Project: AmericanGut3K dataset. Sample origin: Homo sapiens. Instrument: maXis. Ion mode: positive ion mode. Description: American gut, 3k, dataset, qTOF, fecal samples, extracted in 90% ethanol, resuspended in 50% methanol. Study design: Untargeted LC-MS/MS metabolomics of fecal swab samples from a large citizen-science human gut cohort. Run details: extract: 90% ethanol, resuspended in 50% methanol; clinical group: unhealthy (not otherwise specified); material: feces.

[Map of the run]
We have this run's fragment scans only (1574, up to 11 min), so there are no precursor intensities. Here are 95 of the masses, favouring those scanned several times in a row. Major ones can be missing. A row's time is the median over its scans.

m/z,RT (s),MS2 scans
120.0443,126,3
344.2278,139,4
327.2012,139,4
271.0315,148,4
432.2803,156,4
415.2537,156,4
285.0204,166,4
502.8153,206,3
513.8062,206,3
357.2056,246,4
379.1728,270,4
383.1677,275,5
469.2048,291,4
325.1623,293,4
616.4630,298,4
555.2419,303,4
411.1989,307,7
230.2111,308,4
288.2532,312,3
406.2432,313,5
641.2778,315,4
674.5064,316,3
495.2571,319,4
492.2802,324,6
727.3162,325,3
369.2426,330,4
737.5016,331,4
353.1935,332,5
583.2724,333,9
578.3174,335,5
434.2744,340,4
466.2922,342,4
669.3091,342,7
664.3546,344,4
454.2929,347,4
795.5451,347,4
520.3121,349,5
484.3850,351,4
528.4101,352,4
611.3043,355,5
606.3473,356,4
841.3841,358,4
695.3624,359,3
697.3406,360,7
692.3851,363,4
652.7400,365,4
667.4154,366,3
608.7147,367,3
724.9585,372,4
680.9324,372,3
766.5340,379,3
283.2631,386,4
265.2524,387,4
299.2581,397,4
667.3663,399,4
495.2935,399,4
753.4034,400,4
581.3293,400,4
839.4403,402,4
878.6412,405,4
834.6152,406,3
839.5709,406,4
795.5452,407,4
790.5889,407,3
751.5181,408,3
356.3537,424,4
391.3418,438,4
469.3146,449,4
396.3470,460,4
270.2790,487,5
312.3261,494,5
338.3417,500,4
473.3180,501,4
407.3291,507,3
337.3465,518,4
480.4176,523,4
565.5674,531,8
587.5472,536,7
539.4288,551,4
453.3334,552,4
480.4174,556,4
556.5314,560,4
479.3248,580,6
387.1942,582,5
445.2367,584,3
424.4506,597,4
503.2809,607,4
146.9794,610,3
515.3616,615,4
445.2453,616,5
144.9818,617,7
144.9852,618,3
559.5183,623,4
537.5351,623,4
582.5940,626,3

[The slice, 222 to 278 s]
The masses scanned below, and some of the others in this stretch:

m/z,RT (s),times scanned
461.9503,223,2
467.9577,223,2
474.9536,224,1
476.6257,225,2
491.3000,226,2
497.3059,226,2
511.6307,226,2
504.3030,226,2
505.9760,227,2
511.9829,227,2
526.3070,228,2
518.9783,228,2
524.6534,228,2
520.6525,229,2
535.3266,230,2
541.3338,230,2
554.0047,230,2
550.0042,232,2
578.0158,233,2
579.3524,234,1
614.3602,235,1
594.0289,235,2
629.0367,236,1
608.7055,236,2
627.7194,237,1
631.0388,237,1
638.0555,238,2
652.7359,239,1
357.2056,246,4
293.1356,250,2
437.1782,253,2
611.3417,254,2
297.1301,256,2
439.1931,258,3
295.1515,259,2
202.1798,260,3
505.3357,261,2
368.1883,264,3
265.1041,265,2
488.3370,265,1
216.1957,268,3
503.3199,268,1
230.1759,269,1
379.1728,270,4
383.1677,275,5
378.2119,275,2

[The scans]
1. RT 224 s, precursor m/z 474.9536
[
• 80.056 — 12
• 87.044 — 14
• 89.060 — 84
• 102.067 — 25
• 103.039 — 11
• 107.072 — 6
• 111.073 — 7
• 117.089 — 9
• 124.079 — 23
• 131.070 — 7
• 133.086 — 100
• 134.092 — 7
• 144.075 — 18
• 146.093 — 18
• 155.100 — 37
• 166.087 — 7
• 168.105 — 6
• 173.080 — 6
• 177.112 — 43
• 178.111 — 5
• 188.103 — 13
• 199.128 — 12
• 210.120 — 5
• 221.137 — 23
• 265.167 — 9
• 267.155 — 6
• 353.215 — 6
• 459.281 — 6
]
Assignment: By mass alone: 133.086 C6H13O3+, 131.070 C6H11O3+, 103.039 C4H7O3+, 89.060 C4H9O2+, 87.044 C4H7O2+. Possible markers: 133.086 (polyethylene glycol unit), 89.060 (polyethylene glycol unit).

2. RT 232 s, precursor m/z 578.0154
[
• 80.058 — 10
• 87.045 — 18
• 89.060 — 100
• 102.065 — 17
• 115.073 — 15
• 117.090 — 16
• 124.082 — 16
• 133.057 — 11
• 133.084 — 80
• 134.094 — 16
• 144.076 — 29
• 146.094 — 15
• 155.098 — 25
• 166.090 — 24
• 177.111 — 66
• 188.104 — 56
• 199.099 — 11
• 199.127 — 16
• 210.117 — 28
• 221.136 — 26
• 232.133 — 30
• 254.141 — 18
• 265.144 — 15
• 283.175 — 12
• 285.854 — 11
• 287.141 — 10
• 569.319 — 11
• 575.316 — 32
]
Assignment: By mass alone: 144.076 C5H10N3O2+, 102.065 C3H8N3O+, 89.060 C4H9O2+, 87.045 C4H7O2+. Possible markers: 89.060 (polyethylene glycol unit).

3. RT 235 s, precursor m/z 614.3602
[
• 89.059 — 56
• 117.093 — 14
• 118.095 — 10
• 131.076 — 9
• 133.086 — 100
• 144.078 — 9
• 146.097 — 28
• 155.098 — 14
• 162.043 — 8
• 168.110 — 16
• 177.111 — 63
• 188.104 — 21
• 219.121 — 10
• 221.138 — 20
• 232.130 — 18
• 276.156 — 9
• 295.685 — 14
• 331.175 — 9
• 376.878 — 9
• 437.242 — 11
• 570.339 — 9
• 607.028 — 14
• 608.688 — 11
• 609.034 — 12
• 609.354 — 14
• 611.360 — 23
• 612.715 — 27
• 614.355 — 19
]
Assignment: By mass alone: 146.097 C10H12N+, 133.086 C6H13O3+, 89.059 C4H9O2+. Possible markers: 133.086 (polyethylene glycol unit), 89.059 (polyethylene glycol unit).

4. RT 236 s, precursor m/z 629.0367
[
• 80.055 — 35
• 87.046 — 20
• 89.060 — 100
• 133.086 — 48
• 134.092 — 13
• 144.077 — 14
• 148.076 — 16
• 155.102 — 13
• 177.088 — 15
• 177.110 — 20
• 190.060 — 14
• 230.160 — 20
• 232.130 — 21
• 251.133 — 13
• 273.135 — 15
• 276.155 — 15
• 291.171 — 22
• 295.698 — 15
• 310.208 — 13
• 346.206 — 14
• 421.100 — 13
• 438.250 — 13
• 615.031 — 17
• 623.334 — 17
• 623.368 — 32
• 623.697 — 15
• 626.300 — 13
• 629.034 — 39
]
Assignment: By mass alone: 133.086 C6H13O3+, 89.060 C4H9O2+. Possible markers: 133.086 (polyethylene glycol unit), 89.060 (polyethylene glycol unit).

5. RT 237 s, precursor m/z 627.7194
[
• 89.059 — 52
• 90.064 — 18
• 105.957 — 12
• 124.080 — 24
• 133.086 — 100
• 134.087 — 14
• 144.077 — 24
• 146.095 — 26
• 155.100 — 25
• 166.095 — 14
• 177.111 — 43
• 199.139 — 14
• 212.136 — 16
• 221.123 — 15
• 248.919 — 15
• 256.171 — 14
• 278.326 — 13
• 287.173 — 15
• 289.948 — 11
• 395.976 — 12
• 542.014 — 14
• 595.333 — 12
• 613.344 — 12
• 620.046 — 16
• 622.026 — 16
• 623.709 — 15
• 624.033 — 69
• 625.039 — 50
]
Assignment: By mass alone: 146.095 C10H12N+, 133.086 C6H13O3+, 89.059 C4H9O2+. Possible markers: 133.086 (polyethylene glycol unit), 89.059 (polyethylene glycol unit).

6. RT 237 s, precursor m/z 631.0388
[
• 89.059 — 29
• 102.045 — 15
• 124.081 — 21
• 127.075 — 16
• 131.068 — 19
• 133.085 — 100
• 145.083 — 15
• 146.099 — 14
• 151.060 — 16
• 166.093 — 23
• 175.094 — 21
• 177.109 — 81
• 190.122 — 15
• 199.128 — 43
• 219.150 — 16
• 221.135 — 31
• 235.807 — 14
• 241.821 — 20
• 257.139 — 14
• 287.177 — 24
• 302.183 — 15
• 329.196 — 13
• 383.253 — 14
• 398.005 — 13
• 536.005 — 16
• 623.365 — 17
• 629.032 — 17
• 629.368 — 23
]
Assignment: By mass alone: 89.059 C4H9O2+. Possible markers: 89.059 (polyethylene glycol unit).

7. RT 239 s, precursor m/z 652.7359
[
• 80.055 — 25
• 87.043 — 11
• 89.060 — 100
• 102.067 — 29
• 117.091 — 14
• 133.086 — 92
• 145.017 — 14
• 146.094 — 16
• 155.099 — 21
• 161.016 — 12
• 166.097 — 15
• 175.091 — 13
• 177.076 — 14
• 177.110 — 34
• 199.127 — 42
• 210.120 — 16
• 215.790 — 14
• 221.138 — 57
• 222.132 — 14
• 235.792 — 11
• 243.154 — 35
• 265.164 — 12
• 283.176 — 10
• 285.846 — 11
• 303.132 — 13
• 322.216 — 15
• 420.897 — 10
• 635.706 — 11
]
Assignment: Mass differences fit NH3 to 635.706. By mass alone: 133.086 C6H13O3+, 89.060 C4H9O2+, 87.043 C4H7O2+. Possible markers: 133.086 (polyethylene glycol unit), 89.060 (polyethylene glycol unit).

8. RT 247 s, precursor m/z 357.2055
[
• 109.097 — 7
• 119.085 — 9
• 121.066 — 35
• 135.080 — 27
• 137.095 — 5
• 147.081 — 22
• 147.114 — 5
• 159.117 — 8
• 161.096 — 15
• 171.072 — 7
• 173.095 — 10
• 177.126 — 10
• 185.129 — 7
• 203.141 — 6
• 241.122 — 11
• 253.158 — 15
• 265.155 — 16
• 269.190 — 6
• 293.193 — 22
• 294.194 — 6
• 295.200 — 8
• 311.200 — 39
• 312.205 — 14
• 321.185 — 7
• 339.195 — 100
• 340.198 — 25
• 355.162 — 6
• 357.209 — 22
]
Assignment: Ion C22H29O4+, likely [M+H]+ of C22H28O4; structure open. (p = 0.94).
Peak assignments:
119.085: C9H11+
135.080: C9H11O+
137.095: C9H13O+
147.081: C10H11O+
159.117: C12H15+ (loss of C10H14O4)
161.096: C11H13O+ (loss of C11H16O3)
173.095: C12H13O+ (loss of C10H16O3)
241.122: C16H17O2+ (loss of C6H12O2)
253.158: C18H21O+ (loss of C4H8O3)
269.190: C19H25O+ (loss of C3H4O3)
311.200: C21H27O2+ (loss of CH2O2)
321.185: C22H25O2+ (loss of 2 H2O)
339.195: C22H27O3+ (loss of H2O)
357.209: C22H29O4+ precursor

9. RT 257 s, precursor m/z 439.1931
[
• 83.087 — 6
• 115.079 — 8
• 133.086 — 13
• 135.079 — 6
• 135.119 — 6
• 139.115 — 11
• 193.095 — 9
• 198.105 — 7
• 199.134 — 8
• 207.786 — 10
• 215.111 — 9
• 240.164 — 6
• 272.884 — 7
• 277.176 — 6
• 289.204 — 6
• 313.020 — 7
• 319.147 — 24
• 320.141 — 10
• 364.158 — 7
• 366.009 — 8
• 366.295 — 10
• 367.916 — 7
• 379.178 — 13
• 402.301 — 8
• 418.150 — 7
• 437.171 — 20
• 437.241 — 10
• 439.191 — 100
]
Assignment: Tentative composition C20H32NaO9+. This scan alone may not settle the call.

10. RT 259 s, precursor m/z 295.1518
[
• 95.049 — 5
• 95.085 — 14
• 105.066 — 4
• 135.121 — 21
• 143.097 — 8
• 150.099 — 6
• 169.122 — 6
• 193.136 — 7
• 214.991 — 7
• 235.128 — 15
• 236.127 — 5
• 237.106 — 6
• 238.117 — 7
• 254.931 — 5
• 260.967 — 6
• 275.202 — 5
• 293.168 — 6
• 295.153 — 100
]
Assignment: Tentative composition C14H24NaO5+. This scan alone may not settle the call.

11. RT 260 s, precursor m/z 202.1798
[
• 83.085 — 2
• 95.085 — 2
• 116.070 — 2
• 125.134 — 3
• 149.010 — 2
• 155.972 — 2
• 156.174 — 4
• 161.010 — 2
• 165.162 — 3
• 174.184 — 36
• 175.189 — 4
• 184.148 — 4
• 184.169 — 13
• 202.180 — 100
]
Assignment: Ion C11H24NO2+, likely [M+H]+ of C11H23NO2; structure open. (p = 0.94).
Ranked candidates for C11H23NO2 [M+H]+:
0.18 CCCCCCCCN(C=O)CCO (in silico)
0.82 other
Peak assignments:
83.085: C6H11+ (loss of C5H13NO2)
95.085: C7H11+
116.070: C5H10NO2+ (loss of C6H14)
156.174: C10H22N+ (loss of CH2O2)
174.184: C10H24NO+ (loss of CO)
184.169: C11H22NO+ (loss of H2O)
202.180: C11H24NO2+ precursor

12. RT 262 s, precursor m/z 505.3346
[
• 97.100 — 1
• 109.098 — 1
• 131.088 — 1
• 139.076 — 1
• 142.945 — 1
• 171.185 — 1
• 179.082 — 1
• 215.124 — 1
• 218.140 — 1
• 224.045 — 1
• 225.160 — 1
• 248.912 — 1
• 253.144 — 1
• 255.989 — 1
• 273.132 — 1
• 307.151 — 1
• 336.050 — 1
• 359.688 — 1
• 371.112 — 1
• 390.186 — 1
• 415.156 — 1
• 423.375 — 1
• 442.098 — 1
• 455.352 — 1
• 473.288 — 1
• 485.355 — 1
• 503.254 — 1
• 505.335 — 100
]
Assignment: Tentative composition C26H49O9+. This scan alone may not settle the call.

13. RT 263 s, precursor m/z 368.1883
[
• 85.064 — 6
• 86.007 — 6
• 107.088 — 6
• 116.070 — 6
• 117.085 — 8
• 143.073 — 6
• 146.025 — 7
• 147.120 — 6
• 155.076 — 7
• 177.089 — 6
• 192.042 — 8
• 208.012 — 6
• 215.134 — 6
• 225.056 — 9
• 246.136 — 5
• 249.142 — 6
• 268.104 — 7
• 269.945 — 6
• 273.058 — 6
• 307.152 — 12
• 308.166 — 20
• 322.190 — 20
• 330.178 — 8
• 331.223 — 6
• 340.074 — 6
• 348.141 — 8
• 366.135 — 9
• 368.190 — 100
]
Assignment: Tentative composition C19H30NO4S+. This scan alone may not settle the call.

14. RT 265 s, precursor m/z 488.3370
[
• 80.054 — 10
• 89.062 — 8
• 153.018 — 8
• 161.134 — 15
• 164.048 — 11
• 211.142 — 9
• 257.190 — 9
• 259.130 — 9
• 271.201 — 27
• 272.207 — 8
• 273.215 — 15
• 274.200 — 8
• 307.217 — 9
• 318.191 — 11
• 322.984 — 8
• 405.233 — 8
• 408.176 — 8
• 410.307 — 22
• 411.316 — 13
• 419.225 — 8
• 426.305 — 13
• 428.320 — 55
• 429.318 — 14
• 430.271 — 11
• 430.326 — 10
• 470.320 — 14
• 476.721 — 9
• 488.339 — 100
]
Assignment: Tentative composition C29H46NO5+.

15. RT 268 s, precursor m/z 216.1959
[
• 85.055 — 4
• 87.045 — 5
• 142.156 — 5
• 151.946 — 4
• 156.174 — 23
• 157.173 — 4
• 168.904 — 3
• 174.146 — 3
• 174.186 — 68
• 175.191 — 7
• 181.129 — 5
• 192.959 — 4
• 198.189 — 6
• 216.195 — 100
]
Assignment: Composition C12H26NO2+; not identified further. This scan alone may not settle the call.

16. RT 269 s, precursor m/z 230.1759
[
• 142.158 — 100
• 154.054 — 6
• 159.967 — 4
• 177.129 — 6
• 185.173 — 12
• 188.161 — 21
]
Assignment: Tentative composition C12H24NO3+. This scan alone may not settle the call. (p = 0.58).
Peak assignments:
142.158: C9H20N+ (loss of C3H4O3)

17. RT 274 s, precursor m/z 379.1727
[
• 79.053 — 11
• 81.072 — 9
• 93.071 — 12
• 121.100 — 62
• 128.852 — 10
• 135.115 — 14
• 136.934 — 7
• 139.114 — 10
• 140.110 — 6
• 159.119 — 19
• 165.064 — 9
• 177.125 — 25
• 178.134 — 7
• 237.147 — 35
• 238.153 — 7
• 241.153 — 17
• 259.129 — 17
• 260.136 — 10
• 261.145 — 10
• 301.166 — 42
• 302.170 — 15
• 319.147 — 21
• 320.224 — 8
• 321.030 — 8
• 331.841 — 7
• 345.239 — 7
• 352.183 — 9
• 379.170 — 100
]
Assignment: By mass alone: 93.071 C7H9+.

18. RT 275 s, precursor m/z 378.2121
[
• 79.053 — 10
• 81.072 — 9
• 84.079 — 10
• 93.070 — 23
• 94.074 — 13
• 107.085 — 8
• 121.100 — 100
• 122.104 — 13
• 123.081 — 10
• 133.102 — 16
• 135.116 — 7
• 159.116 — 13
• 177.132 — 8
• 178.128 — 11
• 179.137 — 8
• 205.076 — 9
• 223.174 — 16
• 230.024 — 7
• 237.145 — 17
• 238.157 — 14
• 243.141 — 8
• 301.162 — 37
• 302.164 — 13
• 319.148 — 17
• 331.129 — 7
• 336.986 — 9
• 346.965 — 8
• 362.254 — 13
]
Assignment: Tentative composition C17H32NO8+. (p = 0.83).
Ranked candidates for C17H28O8 [M+NH4]+:
0.16 C=CC(C)(CCC=C(C)C(=O)OC)OC1OC(CO)C(O)C(O)C1O
0.05 methyl 4,6,8-triacetyloxy-2,2-dimethyloctanoate, COC(=O)C(C)(C)CC(CC(CCOC(C)=O)OC(C)=O)OC(C)=O
0.79 other
Peak assignments:
79.053: C6H7+
93.070: C7H9+
107.085: C8H11+
121.100: C9H13+
123.081: C8H11O+
133.102: C10H13+
135.116: C10H15+
159.116: C12H15+
238.157: C14H22O3+•

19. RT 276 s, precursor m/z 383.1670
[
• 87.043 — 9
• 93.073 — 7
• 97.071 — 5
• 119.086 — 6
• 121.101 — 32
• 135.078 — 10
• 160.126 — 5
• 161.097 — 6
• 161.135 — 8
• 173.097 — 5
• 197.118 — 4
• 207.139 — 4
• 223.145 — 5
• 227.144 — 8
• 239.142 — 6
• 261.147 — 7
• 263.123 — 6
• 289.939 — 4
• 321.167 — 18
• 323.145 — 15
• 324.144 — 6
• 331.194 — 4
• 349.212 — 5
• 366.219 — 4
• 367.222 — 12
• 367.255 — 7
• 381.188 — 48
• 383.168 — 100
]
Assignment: Tentative composition C17H28NaO8+. This scan alone may not settle the call. (p = 0.81).
Peak assignments:
87.043: C4H7O2+
119.086: C9H11+
121.101: C9H13+
135.078: C7H12NaO+
161.097: C11H13O+
173.097: C12H13O+
207.139: C13H19O2+ (loss of C4H9NaO6)
227.144: C16H19O+
263.123: C13H20NaO4+ (loss of C4H8O4)
321.167: C16H26NaO5+ (loss of CH2O3)
323.145: C15H24NaO6+ (loss of C2H4O2)
383.168: C17H28NaO8+ precursor

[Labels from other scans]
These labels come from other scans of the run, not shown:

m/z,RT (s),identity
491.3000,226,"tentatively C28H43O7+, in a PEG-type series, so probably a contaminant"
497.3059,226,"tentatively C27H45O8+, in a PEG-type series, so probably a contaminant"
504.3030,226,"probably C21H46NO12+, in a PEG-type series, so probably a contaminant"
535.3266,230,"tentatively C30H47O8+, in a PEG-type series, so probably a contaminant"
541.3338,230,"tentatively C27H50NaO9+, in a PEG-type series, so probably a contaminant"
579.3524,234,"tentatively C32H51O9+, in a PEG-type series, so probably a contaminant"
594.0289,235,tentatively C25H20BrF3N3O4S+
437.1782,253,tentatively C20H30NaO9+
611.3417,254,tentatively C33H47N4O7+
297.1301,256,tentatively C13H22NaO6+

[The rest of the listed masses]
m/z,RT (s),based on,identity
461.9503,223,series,"probably a PEG-type polymer or detergent, in a series 44.026 Da apart in neutral mass"
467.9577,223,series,"probably a PEG-type polymer or detergent, in a series 44.026 Da apart in neutral mass"
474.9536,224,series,"probably a PEG-type polymer or detergent, in a series 44.026 Da apart in neutral mass"
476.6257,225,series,"probably a PEG-type polymer or detergent, in a series 44.026 Da apart in neutral mass"
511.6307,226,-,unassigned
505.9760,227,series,"probably a PEG-type polymer or detergent, in a series 44.026 Da apart in neutral mass"
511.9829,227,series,"probably a PEG-type polymer or detergent, in a series 44.026 Da apart in neutral mass"
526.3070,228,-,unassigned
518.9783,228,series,"probably a PEG-type polymer or detergent, in a series 44.026 Da apart in neutral mass"
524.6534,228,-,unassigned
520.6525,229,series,"probably a PEG-type polymer or detergent, in a series 44.026 Da apart in neutral mass"
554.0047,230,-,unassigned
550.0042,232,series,"probably a PEG-type polymer or detergent, in a series 44.026 Da apart in neutral mass"
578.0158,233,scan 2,unassigned
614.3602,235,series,"probably a PEG-type polymer or detergent, in a series 44.026 Da apart in neutral mass"
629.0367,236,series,"probably a PEG-type polymer or detergent, in a series 44.026 Da apart in neutral mass"
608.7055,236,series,"probably a PEG-type polymer or detergent, in a series 44.026 Da apart in neutral mass"
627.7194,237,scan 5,unassigned
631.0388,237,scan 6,unassigned
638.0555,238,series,"probably a PEG-type polymer or detergent, in a series 44.026 Da apart in neutral mass"
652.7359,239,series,"probably a PEG-type polymer or detergent, in a series 44.026 Da apart in neutral mass"
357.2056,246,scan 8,probably C22H28O4 [M+H]+
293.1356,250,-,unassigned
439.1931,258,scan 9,tentatively C20H32NaO9+
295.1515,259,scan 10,tentatively C14H24NaO5+
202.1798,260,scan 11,probably C11H23NO2 [M+H]+
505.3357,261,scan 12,tentatively C26H49O9+
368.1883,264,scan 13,tentatively C19H30NO4S+
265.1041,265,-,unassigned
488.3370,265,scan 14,tentatively C29H46NO5+
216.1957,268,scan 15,probably C12H26NO2+
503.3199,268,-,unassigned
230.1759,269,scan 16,tentatively C12H24NO3+
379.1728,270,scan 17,unassigned
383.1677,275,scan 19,tentatively C17H28NaO8+
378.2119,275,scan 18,tentatively C17H32NO8+